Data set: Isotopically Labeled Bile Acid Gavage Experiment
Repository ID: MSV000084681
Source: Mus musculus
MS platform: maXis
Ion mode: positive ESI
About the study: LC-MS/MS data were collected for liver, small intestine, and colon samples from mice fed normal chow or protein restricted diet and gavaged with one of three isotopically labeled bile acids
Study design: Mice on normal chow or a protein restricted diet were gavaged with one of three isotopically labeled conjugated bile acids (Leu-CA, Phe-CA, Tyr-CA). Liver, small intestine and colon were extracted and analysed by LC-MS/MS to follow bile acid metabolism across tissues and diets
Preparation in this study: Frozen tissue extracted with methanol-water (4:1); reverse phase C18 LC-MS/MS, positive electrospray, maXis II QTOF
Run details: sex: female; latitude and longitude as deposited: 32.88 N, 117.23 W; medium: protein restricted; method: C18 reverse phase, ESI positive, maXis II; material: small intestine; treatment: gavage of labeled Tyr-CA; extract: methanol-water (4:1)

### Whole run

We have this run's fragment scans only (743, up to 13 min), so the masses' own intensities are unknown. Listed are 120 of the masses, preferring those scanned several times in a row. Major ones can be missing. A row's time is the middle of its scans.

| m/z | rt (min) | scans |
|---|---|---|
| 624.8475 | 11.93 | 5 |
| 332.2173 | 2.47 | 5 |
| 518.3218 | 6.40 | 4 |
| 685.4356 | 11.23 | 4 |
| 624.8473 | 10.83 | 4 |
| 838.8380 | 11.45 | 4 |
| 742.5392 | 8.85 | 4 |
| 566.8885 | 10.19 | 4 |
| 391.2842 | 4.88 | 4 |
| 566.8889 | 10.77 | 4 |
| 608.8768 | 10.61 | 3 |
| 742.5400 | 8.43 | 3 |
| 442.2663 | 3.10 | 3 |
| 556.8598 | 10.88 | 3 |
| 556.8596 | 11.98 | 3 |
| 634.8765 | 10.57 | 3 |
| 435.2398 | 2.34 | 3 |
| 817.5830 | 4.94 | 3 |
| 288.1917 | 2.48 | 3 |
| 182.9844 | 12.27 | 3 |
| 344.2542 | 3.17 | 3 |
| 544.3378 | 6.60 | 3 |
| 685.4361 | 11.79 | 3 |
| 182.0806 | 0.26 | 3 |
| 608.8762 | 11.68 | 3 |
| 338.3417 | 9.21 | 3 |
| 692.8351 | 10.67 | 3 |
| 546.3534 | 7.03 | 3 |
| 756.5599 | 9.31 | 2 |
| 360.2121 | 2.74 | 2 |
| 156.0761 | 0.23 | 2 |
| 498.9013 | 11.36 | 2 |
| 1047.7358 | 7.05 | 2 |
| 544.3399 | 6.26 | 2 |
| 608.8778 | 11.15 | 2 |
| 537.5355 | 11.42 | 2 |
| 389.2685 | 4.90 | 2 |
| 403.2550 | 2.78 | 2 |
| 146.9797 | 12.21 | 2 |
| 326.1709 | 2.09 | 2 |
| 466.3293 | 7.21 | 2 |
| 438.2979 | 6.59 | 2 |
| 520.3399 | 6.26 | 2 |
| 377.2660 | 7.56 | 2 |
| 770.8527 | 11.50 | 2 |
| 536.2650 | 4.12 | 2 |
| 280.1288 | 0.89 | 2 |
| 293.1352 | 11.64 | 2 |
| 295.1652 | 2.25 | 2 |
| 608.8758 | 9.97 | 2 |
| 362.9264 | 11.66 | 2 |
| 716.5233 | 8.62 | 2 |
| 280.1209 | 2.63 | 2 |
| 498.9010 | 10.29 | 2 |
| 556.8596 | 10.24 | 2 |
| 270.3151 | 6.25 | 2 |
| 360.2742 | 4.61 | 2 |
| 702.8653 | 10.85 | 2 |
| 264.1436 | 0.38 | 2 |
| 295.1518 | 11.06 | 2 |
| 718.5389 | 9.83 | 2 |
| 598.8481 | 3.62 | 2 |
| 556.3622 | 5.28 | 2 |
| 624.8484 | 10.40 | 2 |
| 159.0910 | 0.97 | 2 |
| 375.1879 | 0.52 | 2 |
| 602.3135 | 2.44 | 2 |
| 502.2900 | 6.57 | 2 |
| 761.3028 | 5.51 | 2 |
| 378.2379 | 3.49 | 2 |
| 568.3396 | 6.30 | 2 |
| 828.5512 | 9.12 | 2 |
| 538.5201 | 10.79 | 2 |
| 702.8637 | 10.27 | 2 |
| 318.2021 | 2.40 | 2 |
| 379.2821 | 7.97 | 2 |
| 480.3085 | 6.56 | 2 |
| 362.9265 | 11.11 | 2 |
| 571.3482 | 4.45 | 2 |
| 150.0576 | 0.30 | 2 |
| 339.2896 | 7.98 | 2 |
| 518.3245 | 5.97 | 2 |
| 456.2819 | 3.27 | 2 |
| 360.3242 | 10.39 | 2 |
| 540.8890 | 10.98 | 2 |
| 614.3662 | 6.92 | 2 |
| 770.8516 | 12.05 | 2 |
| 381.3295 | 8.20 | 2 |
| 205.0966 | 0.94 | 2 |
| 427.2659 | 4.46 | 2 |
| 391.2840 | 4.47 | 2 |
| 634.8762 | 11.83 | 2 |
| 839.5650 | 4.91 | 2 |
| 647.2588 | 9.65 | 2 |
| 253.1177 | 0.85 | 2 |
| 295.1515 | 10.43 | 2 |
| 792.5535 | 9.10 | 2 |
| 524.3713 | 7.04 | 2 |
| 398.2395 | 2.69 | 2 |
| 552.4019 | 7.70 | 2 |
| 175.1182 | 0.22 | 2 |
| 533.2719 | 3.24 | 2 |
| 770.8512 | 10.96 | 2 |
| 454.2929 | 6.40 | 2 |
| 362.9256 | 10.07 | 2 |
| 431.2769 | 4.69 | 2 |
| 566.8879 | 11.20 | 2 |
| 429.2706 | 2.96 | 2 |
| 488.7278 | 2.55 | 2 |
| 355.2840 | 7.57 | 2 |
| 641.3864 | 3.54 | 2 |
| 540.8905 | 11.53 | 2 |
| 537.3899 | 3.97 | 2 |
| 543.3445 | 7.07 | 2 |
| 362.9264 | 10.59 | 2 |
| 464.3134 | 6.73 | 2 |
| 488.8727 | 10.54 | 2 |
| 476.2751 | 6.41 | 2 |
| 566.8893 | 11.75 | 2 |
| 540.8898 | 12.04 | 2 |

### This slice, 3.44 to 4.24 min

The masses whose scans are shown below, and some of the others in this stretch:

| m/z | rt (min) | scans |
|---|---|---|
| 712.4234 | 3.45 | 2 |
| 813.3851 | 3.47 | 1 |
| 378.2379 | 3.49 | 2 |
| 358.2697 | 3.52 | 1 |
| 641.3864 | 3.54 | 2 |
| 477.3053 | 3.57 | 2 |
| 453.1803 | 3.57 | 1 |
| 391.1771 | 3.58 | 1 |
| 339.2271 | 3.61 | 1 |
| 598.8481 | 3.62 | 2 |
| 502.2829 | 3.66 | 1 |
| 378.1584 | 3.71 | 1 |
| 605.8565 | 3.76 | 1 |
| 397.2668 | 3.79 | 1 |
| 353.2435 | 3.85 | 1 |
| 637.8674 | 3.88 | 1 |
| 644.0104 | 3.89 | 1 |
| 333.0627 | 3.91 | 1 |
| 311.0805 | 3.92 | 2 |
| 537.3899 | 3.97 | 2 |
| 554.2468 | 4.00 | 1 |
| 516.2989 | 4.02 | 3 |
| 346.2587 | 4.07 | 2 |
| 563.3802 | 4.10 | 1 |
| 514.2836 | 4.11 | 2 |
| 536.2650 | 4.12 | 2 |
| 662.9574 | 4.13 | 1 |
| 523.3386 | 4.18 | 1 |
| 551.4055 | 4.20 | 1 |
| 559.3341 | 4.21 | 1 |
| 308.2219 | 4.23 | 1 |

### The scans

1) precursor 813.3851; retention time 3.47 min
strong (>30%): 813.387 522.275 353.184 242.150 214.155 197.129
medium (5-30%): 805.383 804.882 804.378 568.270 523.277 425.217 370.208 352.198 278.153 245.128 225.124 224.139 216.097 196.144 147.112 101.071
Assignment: Small ions: 147.112 C6H15N2O2+, 101.071 C4H9N2O+.

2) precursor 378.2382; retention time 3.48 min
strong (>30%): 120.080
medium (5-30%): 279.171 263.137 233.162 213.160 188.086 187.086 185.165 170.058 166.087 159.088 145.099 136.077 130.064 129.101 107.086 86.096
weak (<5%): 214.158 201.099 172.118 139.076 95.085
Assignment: C20H32N3O4+; most likely C20H31N3O4 as [M+H]+. No structure assigned.
Chance of each structure for C20H31N3O4 [M+H]+: Leu-Val-Phe, CC(C)CC(N)C(=O)NC(C(=O)NC(Cc1ccccc1)C(=O)O)C(C)C (0.15) | Phe-Leu-Val, CC(C)CC(NC(=O)C(N)Cc1ccccc1)C(=O)NC(C(=O)O)C(C)C (0.11) | Val-Leu-Phe, CC(C)CC(NC(=O)C(N)C(C)C)C(=O)NC(Cc1ccccc1)C(=O)O (0.10) | Phe-Ile-Val, CCC(C)C(NC(=O)C(N)Cc1ccccc1)C(=O)NC(C(=O)O)C(C)C (0.05) | Phe-Val-Ile, CCC(C)C(NC(=O)C(NC(=O)C(N)Cc1ccccc1)C(C)C)C(=O)O (0.05) | something else (0.54)
Peak assignments: m/z 263.137 C14H19N2O3+ | m/z 214.158 C15H20N+ | m/z 187.086 C11H11N2O+ | m/z 185.165 C10H21N2O+ | m/z 130.064 C9H8N+ | m/z 129.101 C6H13N2O+ | m/z 120.080 C8H10N+ | m/z 107.086 C8H11+ | m/z 95.085 C7H11+ | m/z 86.096 C5H12N+

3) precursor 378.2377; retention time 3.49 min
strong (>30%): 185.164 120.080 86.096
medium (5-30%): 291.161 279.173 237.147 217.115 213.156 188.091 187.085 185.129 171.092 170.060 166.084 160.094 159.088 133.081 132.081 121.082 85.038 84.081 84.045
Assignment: C20H32N3O4+; most likely C20H31N3O4 as [M+H]+. No structure assigned. This scan alone may not settle the call.
Chance of each structure for C20H31N3O4 [M+H]+: Leu-Val-Phe, CC(C)CC(N)C(=O)NC(C(=O)NC(Cc1ccccc1)C(=O)O)C(C)C (0.19) | Ile-Val-Phe, CCC(C)C(N)C(=O)NC(C(=O)NC(Cc1ccccc1)C(=O)O)C(C)C (0.06) | Val-Leu-Phe, CC(C)CC(NC(=O)C(N)C(C)C)C(=O)NC(Cc1ccccc1)C(=O)O (0.05) | Val-Ile-Phe, CCC(C)C(NC(=O)C(N)C(C)C)C(=O)NC(Cc1ccccc1)C(=O)O (0.04) | Leu-Phe-Val, CC(C)CC(N)C(=O)NC(Cc1ccccc1)C(=O)NC(C(=O)O)C(C)C (0.04) | something else (0.62)
Peak assignments: m/z 237.147 C14H21O3+ | m/z 188.091 C8H14NO4+ | m/z 187.085 C11H11N2O+ | m/z 185.164 C10H21N2O+ | m/z 170.060 C11H8NO+ | m/z 132.081 C9H10N+ | m/z 120.080 C8H10N+ | m/z 86.096 C5H12N+ | m/z 84.081 C5H10N+ | m/z 84.045 C4H6NO+

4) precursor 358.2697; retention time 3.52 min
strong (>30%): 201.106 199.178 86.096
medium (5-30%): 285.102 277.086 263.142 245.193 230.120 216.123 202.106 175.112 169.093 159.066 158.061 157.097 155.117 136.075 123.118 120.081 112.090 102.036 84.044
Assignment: C18H36N3O4+; most likely C18H35N3O4 as [M+H]+. No structure assigned.
Chance of each structure for C18H35N3O4 [M+H]+: Leu-leu-leu, CC(C)CC(N)C(=O)NC(CC(C)C)C(=O)NC(CC(C)C)C(=O)O (0.21) | Ile-Ile-Ile, CCC(C)C(N)C(=O)NC(C(=O)NC(C(=O)O)C(C)CC)C(C)CC (0.14) | Leu-Ile-Leu, CCC(C)C(NC(=O)C(N)CC(C)C)C(=O)NC(CC(C)C)C(=O)O (0.08) | Leu-Ile-Ile, CCC(C)C(NC(=O)C(NC(=O)C(N)CC(C)C)C(C)CC)C(=O)O (0.06) | Leu-Leu-Ile, CCC(C)C(NC(=O)C(CC(C)C)NC(=O)C(N)CC(C)C)C(=O)O (0.05) | something else (0.46)
Peak assignments: m/z 202.106 C9H16NO4+ | m/z 157.097 C7H13N2O2+ | m/z 155.117 C8H15N2O+ | m/z 136.075 C8H10NO+ | m/z 120.081 C8H10N+ | m/z 86.096 C5H12N+ | m/z 84.044 C4H6NO+

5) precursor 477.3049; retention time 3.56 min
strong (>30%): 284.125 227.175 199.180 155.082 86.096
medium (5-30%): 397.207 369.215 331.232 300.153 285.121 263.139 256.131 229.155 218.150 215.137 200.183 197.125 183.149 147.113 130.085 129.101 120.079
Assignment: Small ions: 147.113 C6H15N2O2+, 86.096 C5H12N+. Commonly read as 86.096 (leucine or isoleucine immonium), though other structures fit.

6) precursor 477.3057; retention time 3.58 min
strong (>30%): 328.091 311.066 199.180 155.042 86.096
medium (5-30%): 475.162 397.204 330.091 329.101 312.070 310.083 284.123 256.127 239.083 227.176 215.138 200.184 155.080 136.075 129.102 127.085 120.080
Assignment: Small ions: 129.102 C6H13N2O+, 120.080 C8H10N+, 86.096 C5H12N+. Commonly read as 120.080 (phenylalanine immonium), 86.096 (leucine or isoleucine immonium), though other structures fit.

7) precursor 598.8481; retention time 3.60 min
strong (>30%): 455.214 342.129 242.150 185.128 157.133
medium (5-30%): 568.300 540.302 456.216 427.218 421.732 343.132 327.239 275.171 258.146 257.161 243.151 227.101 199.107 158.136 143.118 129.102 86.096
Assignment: Small ions: 157.133 C8H17N2O+, 143.118 C7H15N2O+, 129.102 C6H13N2O+, 86.096 C5H12N+. Commonly read as 86.096 (leucine or isoleucine immonium), though other structures fit.

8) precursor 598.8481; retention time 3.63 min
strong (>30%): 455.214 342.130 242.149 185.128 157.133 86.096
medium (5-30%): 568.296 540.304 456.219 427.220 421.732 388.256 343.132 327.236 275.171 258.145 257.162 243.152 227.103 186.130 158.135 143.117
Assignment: Small ions: 157.133 C8H17N2O+, 143.117 C7H15N2O+, 86.096 C5H12N+. Commonly read as 86.096 (leucine or isoleucine immonium), though other structures fit.

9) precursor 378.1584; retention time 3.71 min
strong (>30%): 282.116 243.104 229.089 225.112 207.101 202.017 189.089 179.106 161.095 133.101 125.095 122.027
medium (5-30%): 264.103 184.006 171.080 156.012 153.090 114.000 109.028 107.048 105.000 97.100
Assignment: C16H28NO7S+; most likely C16H27NO7S as [M+H]+. No structure assigned.
Peak assignments: m/z 282.116 C14H20NO3S+ | m/z 243.104 C12H19O3S+ | m/z 229.089 C11H17O3S+ | m/z 225.112 C12H17O4+ | m/z 207.101 C12H15O3+ | m/z 202.017 C7H8NO4S+ | m/z 184.006 C7H6NO3S+ | m/z 179.106 C11H15O2+ | m/z 171.080 C12H11O+ | m/z 161.095 C11H13O+ | m/z 156.012 C2H6NO7+ | m/z 153.090 C9H13O2+ | m/z 133.101 C10H13+ | m/z 125.095 C8H13O+ | m/z 122.027 C3H8NO2S+ | m/z 114.000 C4H4NOS+ | m/z 109.028 C6H5O2+ | m/z 107.048 C7H7O+ | m/z 105.000 C3H5O2S+ | m/z 97.100 C7H13+

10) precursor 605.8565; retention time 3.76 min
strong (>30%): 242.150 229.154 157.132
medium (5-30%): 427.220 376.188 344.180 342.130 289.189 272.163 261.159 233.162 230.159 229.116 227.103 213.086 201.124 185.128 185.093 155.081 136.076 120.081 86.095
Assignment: Small ions: 120.081 C8H10N+. Commonly read as 120.081 (phenylalanine immonium), though other structures fit.

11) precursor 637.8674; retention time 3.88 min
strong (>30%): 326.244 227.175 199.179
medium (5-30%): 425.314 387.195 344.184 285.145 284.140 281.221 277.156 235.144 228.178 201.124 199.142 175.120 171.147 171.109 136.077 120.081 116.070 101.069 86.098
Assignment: Small ions: 120.081 C8H10N+, 116.070 C5H10NO2+.

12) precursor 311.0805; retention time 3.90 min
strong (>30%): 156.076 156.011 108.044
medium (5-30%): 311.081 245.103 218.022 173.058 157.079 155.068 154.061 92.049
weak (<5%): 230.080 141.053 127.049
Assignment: [M+H]+ of C12H14N4O4S, probably Sulfadimethoxine, COc1cc(NS(=O)(=O)c2ccc(N)cc2)nc(OC)n1.
Chance of each structure for C12H14N4O4S [M+H]+: Sulfadimethoxine, COc1cc(NS(=O)(=O)c2ccc(N)cc2)nc(OC)n1 (0.79) | sulphamoprine, COc1cc(OC)nc(NS(=O)(=O)c2ccc(N)cc2)n1 (0.09) | Sulfadoxine, COc1ncnc(NS(=O)(=O)c2ccc(N)cc2)c1OC (0.05) | something else (0.07)
Peak assignments: m/z 311.081 C12H15N4O4S+ precursor | m/z 245.103 C12H13N4O2+ loss of H2O2S | m/z 218.022 C6H8N3O4S+ from *S(=O)(=O)Nc1cc(OC)nc(OC)n1 | m/z 156.076 C6H10N3O2+ from *Nc1cc(OC)nc(OC)n1 | m/z 156.011 C6H6NO2S+ from *S(=O)(=O)c1ccc(N)cc1 | m/z 154.061 C6H8N3O2+ from *Nc1cc(OC)nc(OC)n1 | m/z 108.044 C6H6NO+ | m/z 92.049 C6H6N+ from *c1ccc(N)cc1

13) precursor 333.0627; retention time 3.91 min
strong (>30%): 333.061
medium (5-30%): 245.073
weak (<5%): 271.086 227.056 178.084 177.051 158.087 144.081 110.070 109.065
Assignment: Comes out with scan 12, and the two masses fit one molecule, C12H14N4O4S, as [M+H]+ there and [M+Na]+ here. The ion is then C12H14N4NaO4S+.

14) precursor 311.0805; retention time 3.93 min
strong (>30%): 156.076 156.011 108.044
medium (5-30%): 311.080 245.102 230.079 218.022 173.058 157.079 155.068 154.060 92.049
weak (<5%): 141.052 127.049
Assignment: [M+H]+ of C12H14N4O4S, probably Sulfadimethoxine, COc1cc(NS(=O)(=O)c2ccc(N)cc2)nc(OC)n1.
Chance of each structure for C12H14N4O4S [M+H]+: Sulfadimethoxine, COc1cc(NS(=O)(=O)c2ccc(N)cc2)nc(OC)n1 (0.79) | sulphamoprine, COc1cc(OC)nc(NS(=O)(=O)c2ccc(N)cc2)n1 (0.09) | Sulfadoxine, COc1ncnc(NS(=O)(=O)c2ccc(N)cc2)c1OC (0.05) | something else (0.07)
Peak assignments: m/z 311.080 C12H15N4O4S+ precursor | m/z 245.102 C12H13N4O2+ loss of H2O2S | m/z 218.022 C6H8N3O4S+ from *S(=O)(=O)Nc1cc(OC)nc(OC)n1 | m/z 156.076 C6H10N3O2+ from *Nc1cc(OC)nc(OC)n1 | m/z 156.011 C6H6NO2S+ from *S(=O)(=O)c1ccc(N)cc1 | m/z 154.060 C6H8N3O2+ from *Nc1cc(OC)nc(OC)n1 | m/z 127.049 C5H7N2O2+ | m/z 108.044 C6H6NO+ | m/z 92.049 C6H6N+ from *c1ccc(N)cc1

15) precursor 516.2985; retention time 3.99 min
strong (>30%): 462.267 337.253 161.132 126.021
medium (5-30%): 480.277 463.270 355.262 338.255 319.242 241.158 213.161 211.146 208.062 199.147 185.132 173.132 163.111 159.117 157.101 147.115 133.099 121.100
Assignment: C26H46NO7S+; most likely C26H45NO7S as [M+H]+. No structure assigned. Likely class: Steroids and steroid derivatives.
Peak assignments: m/z 480.277 C26H42NO5S+ loss of 2 H2O | m/z 462.267 C26H40NO4S+ loss of 3 H2O | m/z 355.262 C24H35O2+ | m/z 319.242 C24H31+ | m/z 241.158 C17H21O+ | m/z 199.147 C15H19+ | m/z 185.132 C14H17+ | m/z 173.132 C13H17+ | m/z 163.111 C11H15O+ | m/z 161.132 C12H17+ | m/z 157.101 C12H13+ | m/z 126.021 C2H8NO3S+

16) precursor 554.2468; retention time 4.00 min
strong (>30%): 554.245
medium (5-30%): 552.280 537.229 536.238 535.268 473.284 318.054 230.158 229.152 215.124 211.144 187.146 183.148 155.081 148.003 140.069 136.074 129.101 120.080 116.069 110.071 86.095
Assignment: Small ions: 155.081 C7H11N2O2+, 120.080 C8H10N+, 110.071 C5H8N3+, 86.095 C5H12N+. Commonly read as 120.080 (phenylalanine immonium), 110.071 (histidine immonium), 86.095 (leucine or isoleucine immonium), though other structures fit.

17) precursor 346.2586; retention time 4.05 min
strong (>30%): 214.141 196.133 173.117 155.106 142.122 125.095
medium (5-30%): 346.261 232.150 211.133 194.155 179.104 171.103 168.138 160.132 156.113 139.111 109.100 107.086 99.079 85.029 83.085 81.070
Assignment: C18H36NO5+; most likely C18H35NO5 as [M+H]+. No structure assigned.
Peak assignments: m/z 346.261 C18H36NO5+ precursor | m/z 173.117 C9H17O3+ | m/z 171.103 C12H13N+• | m/z 168.138 C10H18NO+ | m/z 160.132 C8H18NO2+ | m/z 155.106 C9H15O2+ | m/z 142.122 C8H16NO+ | m/z 139.111 C9H15O+ | m/z 125.095 C8H13O+ | m/z 109.100 C8H13+ | m/z 107.086 C8H11+ | m/z 99.079 C6H11O+ | m/z 83.085 C6H11+ | m/z 81.070 C6H9+

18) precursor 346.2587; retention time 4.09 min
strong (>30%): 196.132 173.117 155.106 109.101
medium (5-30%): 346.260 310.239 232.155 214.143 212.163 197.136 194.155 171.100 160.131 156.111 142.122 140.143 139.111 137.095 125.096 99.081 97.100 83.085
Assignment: C18H36NO5+; most likely C18H35NO5 as [M+H]+. No structure assigned.
Peak assignments: m/z 346.260 C18H36NO5+ precursor | m/z 214.143 C11H20NO3+ | m/z 212.163 C12H22NO2+ | m/z 173.117 C9H17O3+ | m/z 171.100 C9H15O3+ | m/z 155.106 C9H15O2+ | m/z 142.122 C8H16NO+ | m/z 140.143 C9H18N+ | m/z 139.111 C9H15O+ | m/z 137.095 C9H13O+ | m/z 125.096 C8H13O+ | m/z 109.101 C8H13+ | m/z 97.100 C7H13+ | m/z 83.085 C6H11+

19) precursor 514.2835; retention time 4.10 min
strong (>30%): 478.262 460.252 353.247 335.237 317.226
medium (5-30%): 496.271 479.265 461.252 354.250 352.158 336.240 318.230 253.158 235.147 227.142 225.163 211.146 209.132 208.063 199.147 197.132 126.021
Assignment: [M+H]+ of C26H43NO7S, probably 7-oxo-taurodeoxycholate, CC(CCC(=O)NCCS(=O)(=O)O)C1CCC2C3C(=O)CC4CC(O)CCC4(C)C3CC(O)C12C. Likely class: Steroids and steroid derivatives.
Chance of each structure for C26H43NO7S [M+H]+: 7-oxo-taurodeoxycholate, CC(CCC(=O)NCCS(=O)(=O)O)C1CCC2C3C(=O)CC4CC(O)CCC4(C)C3CC(O)C12C (0.70) | something else (0.30)
Peak assignments: m/z 496.271 C26H42NO6S+ loss of H2O | m/z 478.262 C26H40NO5S+ loss of 2 H2O | m/z 353.247 C24H33O2+ | m/z 335.237 C24H31O+ | m/z 317.226 C24H29+ | m/z 253.158 C18H21O+ | m/z 235.147 C18H19+ | m/z 227.142 C16H19O+ | m/z 225.163 C17H21+ | m/z 209.132 C16H17+ | m/z 208.063 C7H14NO4S+ from *C(C)CCC(=O)NCCS(=O)(=O)O | m/z 199.147 C15H19+ | m/z 197.132 C15H17+ | m/z 126.021 C2H8NO3S+

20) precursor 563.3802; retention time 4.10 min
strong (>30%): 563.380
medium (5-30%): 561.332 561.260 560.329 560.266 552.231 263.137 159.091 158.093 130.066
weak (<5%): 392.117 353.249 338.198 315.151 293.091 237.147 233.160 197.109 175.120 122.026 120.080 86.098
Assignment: Composition C30H51N4O6+; not identified further. This scan alone may not settle the call.

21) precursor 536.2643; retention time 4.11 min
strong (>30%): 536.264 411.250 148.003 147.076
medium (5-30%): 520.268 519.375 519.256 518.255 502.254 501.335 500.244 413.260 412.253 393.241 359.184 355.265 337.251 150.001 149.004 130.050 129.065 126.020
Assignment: Elutes with scan 19, and together they fit one molecule, C26H43NO7S, as [M+H]+ there and [M+Na]+ here. From this scan alone: Tentatively CC(CCC(=O)NCCS(=O)(=O)O)C1CCC2C3C(O)CC4CC(O)CCC4(C)C3CC(=O)C12C or a related isomer (C26H43NO7S, [M+Na]+). Likely class: Steroids and steroid derivatives.
Peak assignments: m/z 536.264 C26H43NNaO7S+ precursor | m/z 411.250 C24H36NaO4+ | m/z 393.241 C21H38NaO3S+ | m/z 359.184 C16H32NaO5S+ | m/z 355.265 C21H39O2S+ | m/z 130.050 C5H8NO3+

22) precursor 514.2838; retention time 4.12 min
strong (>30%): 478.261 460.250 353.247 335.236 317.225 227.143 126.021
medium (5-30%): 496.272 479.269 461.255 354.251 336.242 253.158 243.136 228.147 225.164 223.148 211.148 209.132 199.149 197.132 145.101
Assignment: Tentatively 7-oxo-taurodeoxycholate, CC(CCC(=O)NCCS(=O)(=O)O)C1CCC2C3C(=O)CC4CC(O)CCC4(C)C3CC(O)C12C (C26H43NO7S, [M+H]+). Likely class: Steroids and steroid derivatives.
Chance of each structure for C26H43NO7S [M+H]+: 7-oxo-taurodeoxycholate, CC(CCC(=O)NCCS(=O)(=O)O)C1CCC2C3C(=O)CC4CC(O)CCC4(C)C3CC(O)C12C (0.69) | something else (0.31)
Peak assignments: m/z 496.272 C26H42NO6S+ loss of H2O | m/z 478.261 C26H40NO5S+ loss of 2 H2O | m/z 460.250 C26H38NO4S+ loss of 3 H2O | m/z 353.247 C24H33O2+ | m/z 335.236 C24H31O+ | m/z 317.225 C24H29+ | m/z 253.158 C18H21O+ | m/z 227.143 C16H19O+ | m/z 223.148 C17H19+ | m/z 211.148 C16H19+ | m/z 209.132 C16H17+ | m/z 197.132 C15H17+ | m/z 145.101 C11H13+ | m/z 126.021 C2H8NO3S+

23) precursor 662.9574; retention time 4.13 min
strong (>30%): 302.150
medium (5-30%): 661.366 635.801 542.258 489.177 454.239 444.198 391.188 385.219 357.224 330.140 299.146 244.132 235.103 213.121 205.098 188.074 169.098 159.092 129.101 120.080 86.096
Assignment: Small ions: 159.092 C10H11N2+, 120.080 C8H10N+, 86.096 C5H12N+.

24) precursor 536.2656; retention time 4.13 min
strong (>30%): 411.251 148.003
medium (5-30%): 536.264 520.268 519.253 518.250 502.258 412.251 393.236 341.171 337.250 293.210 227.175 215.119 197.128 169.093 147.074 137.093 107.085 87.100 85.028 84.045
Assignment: Comes out with scan 19, and together they fit one molecule, C26H43NO7S, as [M+H]+ there and [M+Na]+ here. That would make the ion C26H43NNaO7S+.
Peak assignments: m/z 536.264 C26H43NNaO7S+ precursor | m/z 412.251 C22H38NO4S+ | m/z 411.251 C21H40NaO4S+ | m/z 341.171 C19H26NaO4+ | m/z 337.250 C22H34NaO+ | m/z 293.210 C18H29O3+ | m/z 148.003 C2H7NNaO3S+ | m/z 137.093 C7H14NaO+ | m/z 107.085 C8H11+ | m/z 85.028 C4H5O2+

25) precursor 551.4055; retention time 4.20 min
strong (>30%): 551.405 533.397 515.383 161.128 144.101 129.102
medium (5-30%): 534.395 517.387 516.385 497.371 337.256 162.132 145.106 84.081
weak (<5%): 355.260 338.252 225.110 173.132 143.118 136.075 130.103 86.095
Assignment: C31H55N2O6+; most likely C31H54N2O6 as [M+H]+. No structure assigned.
Peak assignments: m/z 551.405 C31H55N2O6+ precursor | m/z 515.383 C31H51N2O4+ loss of 2 H2O | m/z 497.371 C31H49N2O3+ loss of 3 H2O | m/z 338.252 C16H36NO6+ | m/z 337.256 C17H37O6+ | m/z 173.132 C13H17+ | m/z 161.128 C7H17N2O2+ | m/z 144.101 C7H14NO2+ | m/z 143.118 C7H15N2O+ | m/z 136.075 C8H10NO+ | m/z 129.102 C6H13N2O+ | m/z 86.095 C5H12N+ | m/z 84.081 C5H10N+

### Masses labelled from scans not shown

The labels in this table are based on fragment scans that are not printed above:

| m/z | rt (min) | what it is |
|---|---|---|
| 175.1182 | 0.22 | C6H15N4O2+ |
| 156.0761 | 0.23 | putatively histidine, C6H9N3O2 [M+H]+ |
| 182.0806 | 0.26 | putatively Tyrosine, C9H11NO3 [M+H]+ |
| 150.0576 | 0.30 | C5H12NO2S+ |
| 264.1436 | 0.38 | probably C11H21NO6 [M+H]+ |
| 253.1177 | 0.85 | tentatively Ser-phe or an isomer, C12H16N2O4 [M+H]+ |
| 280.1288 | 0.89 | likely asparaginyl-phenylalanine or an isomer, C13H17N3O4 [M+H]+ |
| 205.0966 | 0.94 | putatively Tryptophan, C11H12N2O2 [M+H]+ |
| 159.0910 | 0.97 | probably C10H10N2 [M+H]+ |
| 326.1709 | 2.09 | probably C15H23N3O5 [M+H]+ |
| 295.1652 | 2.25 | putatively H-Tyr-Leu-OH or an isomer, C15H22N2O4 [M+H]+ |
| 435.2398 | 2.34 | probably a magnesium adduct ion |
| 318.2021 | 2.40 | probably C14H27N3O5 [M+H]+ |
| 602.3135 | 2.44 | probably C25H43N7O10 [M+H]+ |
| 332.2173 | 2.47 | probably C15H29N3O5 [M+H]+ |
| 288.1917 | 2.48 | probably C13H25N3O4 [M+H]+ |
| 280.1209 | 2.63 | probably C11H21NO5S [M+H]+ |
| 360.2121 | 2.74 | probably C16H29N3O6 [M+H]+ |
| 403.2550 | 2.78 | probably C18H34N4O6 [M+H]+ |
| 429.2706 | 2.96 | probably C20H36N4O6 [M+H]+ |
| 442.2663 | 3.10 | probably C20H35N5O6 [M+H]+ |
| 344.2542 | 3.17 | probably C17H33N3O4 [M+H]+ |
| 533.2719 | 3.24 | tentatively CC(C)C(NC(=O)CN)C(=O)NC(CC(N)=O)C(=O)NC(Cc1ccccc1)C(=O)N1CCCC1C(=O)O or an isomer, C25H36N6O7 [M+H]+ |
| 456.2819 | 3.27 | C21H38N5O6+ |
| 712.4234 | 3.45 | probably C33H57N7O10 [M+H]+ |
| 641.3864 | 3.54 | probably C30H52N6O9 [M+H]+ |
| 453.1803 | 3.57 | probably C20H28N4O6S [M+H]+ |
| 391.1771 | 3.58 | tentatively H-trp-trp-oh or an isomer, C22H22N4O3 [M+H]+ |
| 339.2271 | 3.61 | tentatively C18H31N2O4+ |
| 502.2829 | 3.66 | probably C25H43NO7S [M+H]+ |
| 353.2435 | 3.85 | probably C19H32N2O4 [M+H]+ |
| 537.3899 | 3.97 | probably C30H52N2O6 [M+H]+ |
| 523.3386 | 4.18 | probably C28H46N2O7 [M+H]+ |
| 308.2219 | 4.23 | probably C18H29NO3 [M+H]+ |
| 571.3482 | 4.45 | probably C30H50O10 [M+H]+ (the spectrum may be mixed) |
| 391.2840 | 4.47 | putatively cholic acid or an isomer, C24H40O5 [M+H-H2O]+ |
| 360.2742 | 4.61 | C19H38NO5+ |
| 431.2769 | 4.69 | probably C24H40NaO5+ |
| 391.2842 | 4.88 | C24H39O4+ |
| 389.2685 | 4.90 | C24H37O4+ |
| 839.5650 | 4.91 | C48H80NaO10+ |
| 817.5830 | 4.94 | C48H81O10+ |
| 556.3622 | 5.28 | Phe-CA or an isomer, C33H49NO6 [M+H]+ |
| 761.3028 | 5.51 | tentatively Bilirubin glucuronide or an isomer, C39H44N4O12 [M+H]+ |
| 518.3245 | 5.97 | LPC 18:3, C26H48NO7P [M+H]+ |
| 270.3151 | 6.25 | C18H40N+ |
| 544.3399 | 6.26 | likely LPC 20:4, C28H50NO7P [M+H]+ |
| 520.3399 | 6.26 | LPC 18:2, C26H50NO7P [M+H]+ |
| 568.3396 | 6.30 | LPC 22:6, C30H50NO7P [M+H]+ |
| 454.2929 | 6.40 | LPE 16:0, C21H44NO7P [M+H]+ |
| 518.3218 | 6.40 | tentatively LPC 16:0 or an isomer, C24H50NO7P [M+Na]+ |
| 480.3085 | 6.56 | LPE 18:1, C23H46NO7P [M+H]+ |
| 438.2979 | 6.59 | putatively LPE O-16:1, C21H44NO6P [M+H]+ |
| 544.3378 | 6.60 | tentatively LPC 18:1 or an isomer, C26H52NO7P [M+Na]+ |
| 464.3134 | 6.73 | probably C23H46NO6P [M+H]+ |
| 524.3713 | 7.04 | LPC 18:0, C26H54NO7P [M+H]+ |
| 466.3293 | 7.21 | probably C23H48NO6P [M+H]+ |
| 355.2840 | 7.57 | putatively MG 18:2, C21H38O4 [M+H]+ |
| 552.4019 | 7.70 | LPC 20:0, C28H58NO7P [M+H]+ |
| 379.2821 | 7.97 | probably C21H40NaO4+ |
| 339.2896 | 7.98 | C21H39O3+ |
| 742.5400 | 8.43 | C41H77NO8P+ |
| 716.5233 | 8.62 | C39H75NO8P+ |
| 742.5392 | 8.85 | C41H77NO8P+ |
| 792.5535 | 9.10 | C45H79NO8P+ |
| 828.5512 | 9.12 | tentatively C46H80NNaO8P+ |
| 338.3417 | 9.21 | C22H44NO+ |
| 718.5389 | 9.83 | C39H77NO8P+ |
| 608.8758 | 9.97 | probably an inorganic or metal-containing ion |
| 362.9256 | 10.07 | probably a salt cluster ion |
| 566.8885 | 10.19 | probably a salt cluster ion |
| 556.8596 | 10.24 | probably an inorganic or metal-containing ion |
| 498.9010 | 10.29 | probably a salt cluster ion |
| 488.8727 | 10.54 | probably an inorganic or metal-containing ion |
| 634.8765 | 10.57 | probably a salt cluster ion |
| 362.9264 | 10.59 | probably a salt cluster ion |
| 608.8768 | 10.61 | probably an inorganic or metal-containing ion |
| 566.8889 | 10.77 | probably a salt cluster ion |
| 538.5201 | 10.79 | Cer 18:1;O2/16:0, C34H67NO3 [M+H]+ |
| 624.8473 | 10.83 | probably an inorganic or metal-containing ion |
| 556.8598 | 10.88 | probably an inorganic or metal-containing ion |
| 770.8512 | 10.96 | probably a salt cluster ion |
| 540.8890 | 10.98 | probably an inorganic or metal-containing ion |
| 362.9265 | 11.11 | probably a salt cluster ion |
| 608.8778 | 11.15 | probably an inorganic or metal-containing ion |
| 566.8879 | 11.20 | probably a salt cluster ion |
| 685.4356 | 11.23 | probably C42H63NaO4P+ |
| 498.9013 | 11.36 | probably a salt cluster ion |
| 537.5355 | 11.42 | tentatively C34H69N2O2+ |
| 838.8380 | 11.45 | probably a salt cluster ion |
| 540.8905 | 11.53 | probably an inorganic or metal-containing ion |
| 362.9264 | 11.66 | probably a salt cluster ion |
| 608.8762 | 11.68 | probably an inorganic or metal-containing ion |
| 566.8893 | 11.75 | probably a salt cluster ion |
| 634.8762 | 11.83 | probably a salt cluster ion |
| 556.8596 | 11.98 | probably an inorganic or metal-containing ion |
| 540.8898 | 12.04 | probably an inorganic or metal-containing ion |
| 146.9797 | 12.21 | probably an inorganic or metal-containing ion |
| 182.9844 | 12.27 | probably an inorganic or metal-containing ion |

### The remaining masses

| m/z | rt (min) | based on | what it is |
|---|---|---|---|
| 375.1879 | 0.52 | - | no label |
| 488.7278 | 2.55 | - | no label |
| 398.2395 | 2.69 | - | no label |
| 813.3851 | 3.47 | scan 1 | no label |
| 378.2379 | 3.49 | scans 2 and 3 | probably C20H31N3O4 [M+H]+ |
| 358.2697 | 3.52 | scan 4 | probably C18H35N3O4 [M+H]+ |
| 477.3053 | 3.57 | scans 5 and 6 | no label |
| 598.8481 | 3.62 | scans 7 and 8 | no label |
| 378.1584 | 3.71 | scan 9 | probably C16H27NO7S [M+H]+ |
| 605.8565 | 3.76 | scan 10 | no label |
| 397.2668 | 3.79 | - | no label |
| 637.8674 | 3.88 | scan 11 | no label |
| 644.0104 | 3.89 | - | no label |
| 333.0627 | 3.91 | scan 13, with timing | probably [M+Na]+ of the molecule that gives 311.0805 (likely Sulfadimethoxine), often an added standard |
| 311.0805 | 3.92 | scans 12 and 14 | likely Sulfadimethoxine, C12H14N4O4S [M+H]+, often an added standard |
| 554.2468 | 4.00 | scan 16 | no label |
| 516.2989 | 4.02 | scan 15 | probably C26H45NO7S [M+H]+ |
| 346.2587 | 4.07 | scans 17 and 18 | probably C18H35NO5 [M+H]+ |
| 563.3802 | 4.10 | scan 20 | probably C30H51N4O6+ |
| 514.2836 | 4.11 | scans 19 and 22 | likely 7-oxo-taurodeoxycholate, C26H43NO7S [M+H]+ |
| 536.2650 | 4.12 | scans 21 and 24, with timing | tentatively CC(CCC(=O)NCCS(=O)(=O)O)C1CCC2C3C(O)CC4CC(O)CCC4(C)C3CC(=O)C12C or an isomer, C26H43NO7S [M+Na]+, though it may just be [M+Na]+ of the molecule that gives 514.2836 (likely 7-oxo-taurodeoxycholate) |
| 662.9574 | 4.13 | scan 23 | no label |
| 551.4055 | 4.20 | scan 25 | probably C31H54N2O6 [M+H]+ |
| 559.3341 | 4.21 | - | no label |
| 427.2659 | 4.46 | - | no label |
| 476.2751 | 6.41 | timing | probably [M+Na]+ of the molecule that gives 454.2929 (LPE 16:0) |
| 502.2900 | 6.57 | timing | probably [M+Na]+ of the molecule that gives 480.3085 (LPE 18:1) |
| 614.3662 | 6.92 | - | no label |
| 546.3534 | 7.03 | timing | probably [M+Na]+ of the molecule that gives 524.3713 (LPC 18:0) |
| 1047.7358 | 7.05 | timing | probably [2M+H]+ of the molecule that gives 524.3713 (LPC 18:0) |
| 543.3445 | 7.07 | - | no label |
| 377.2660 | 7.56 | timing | probably [M+Na]+ of the molecule that gives 355.2840 (putatively MG 18:2) |
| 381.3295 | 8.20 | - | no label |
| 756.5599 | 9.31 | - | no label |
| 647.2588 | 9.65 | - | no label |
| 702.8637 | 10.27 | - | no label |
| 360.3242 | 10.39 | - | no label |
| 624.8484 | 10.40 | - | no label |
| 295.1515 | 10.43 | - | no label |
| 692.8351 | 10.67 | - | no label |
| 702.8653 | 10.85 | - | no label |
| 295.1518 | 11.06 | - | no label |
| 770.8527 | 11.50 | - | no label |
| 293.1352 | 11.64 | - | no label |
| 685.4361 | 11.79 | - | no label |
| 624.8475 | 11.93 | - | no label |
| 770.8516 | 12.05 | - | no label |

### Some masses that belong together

- At 3.92 min, 2 masses probably come from one molecule, likely Sulfadimethoxine (C12H14N4O4S), often an added standard: 311.0805 [M+H]+ and 333.0627 [M+Na]+.
- At 6.40 min, 2 masses probably come from one molecule, LPE 16:0 (C21H44NO7P): 454.2929 [M+H]+ and 476.2751 [M+Na]+.
- At 6.56 min, 2 masses probably come from one molecule, LPE 18:1 (C23H46NO7P): 480.3085 [M+H]+ and 502.2900 [M+Na]+.
- At 7.04 min, 3 masses probably come from one molecule, LPC 18:0 (C26H54NO7P): 524.3713 [M+H]+, 546.3534 [M+Na]+ and 1047.7358 [2M+H]+.
- At 7.57 min, 2 masses probably come from one molecule, putatively MG 18:2 (C21H38O4): 355.2840 [M+H]+ and 377.2660 [M+Na]+.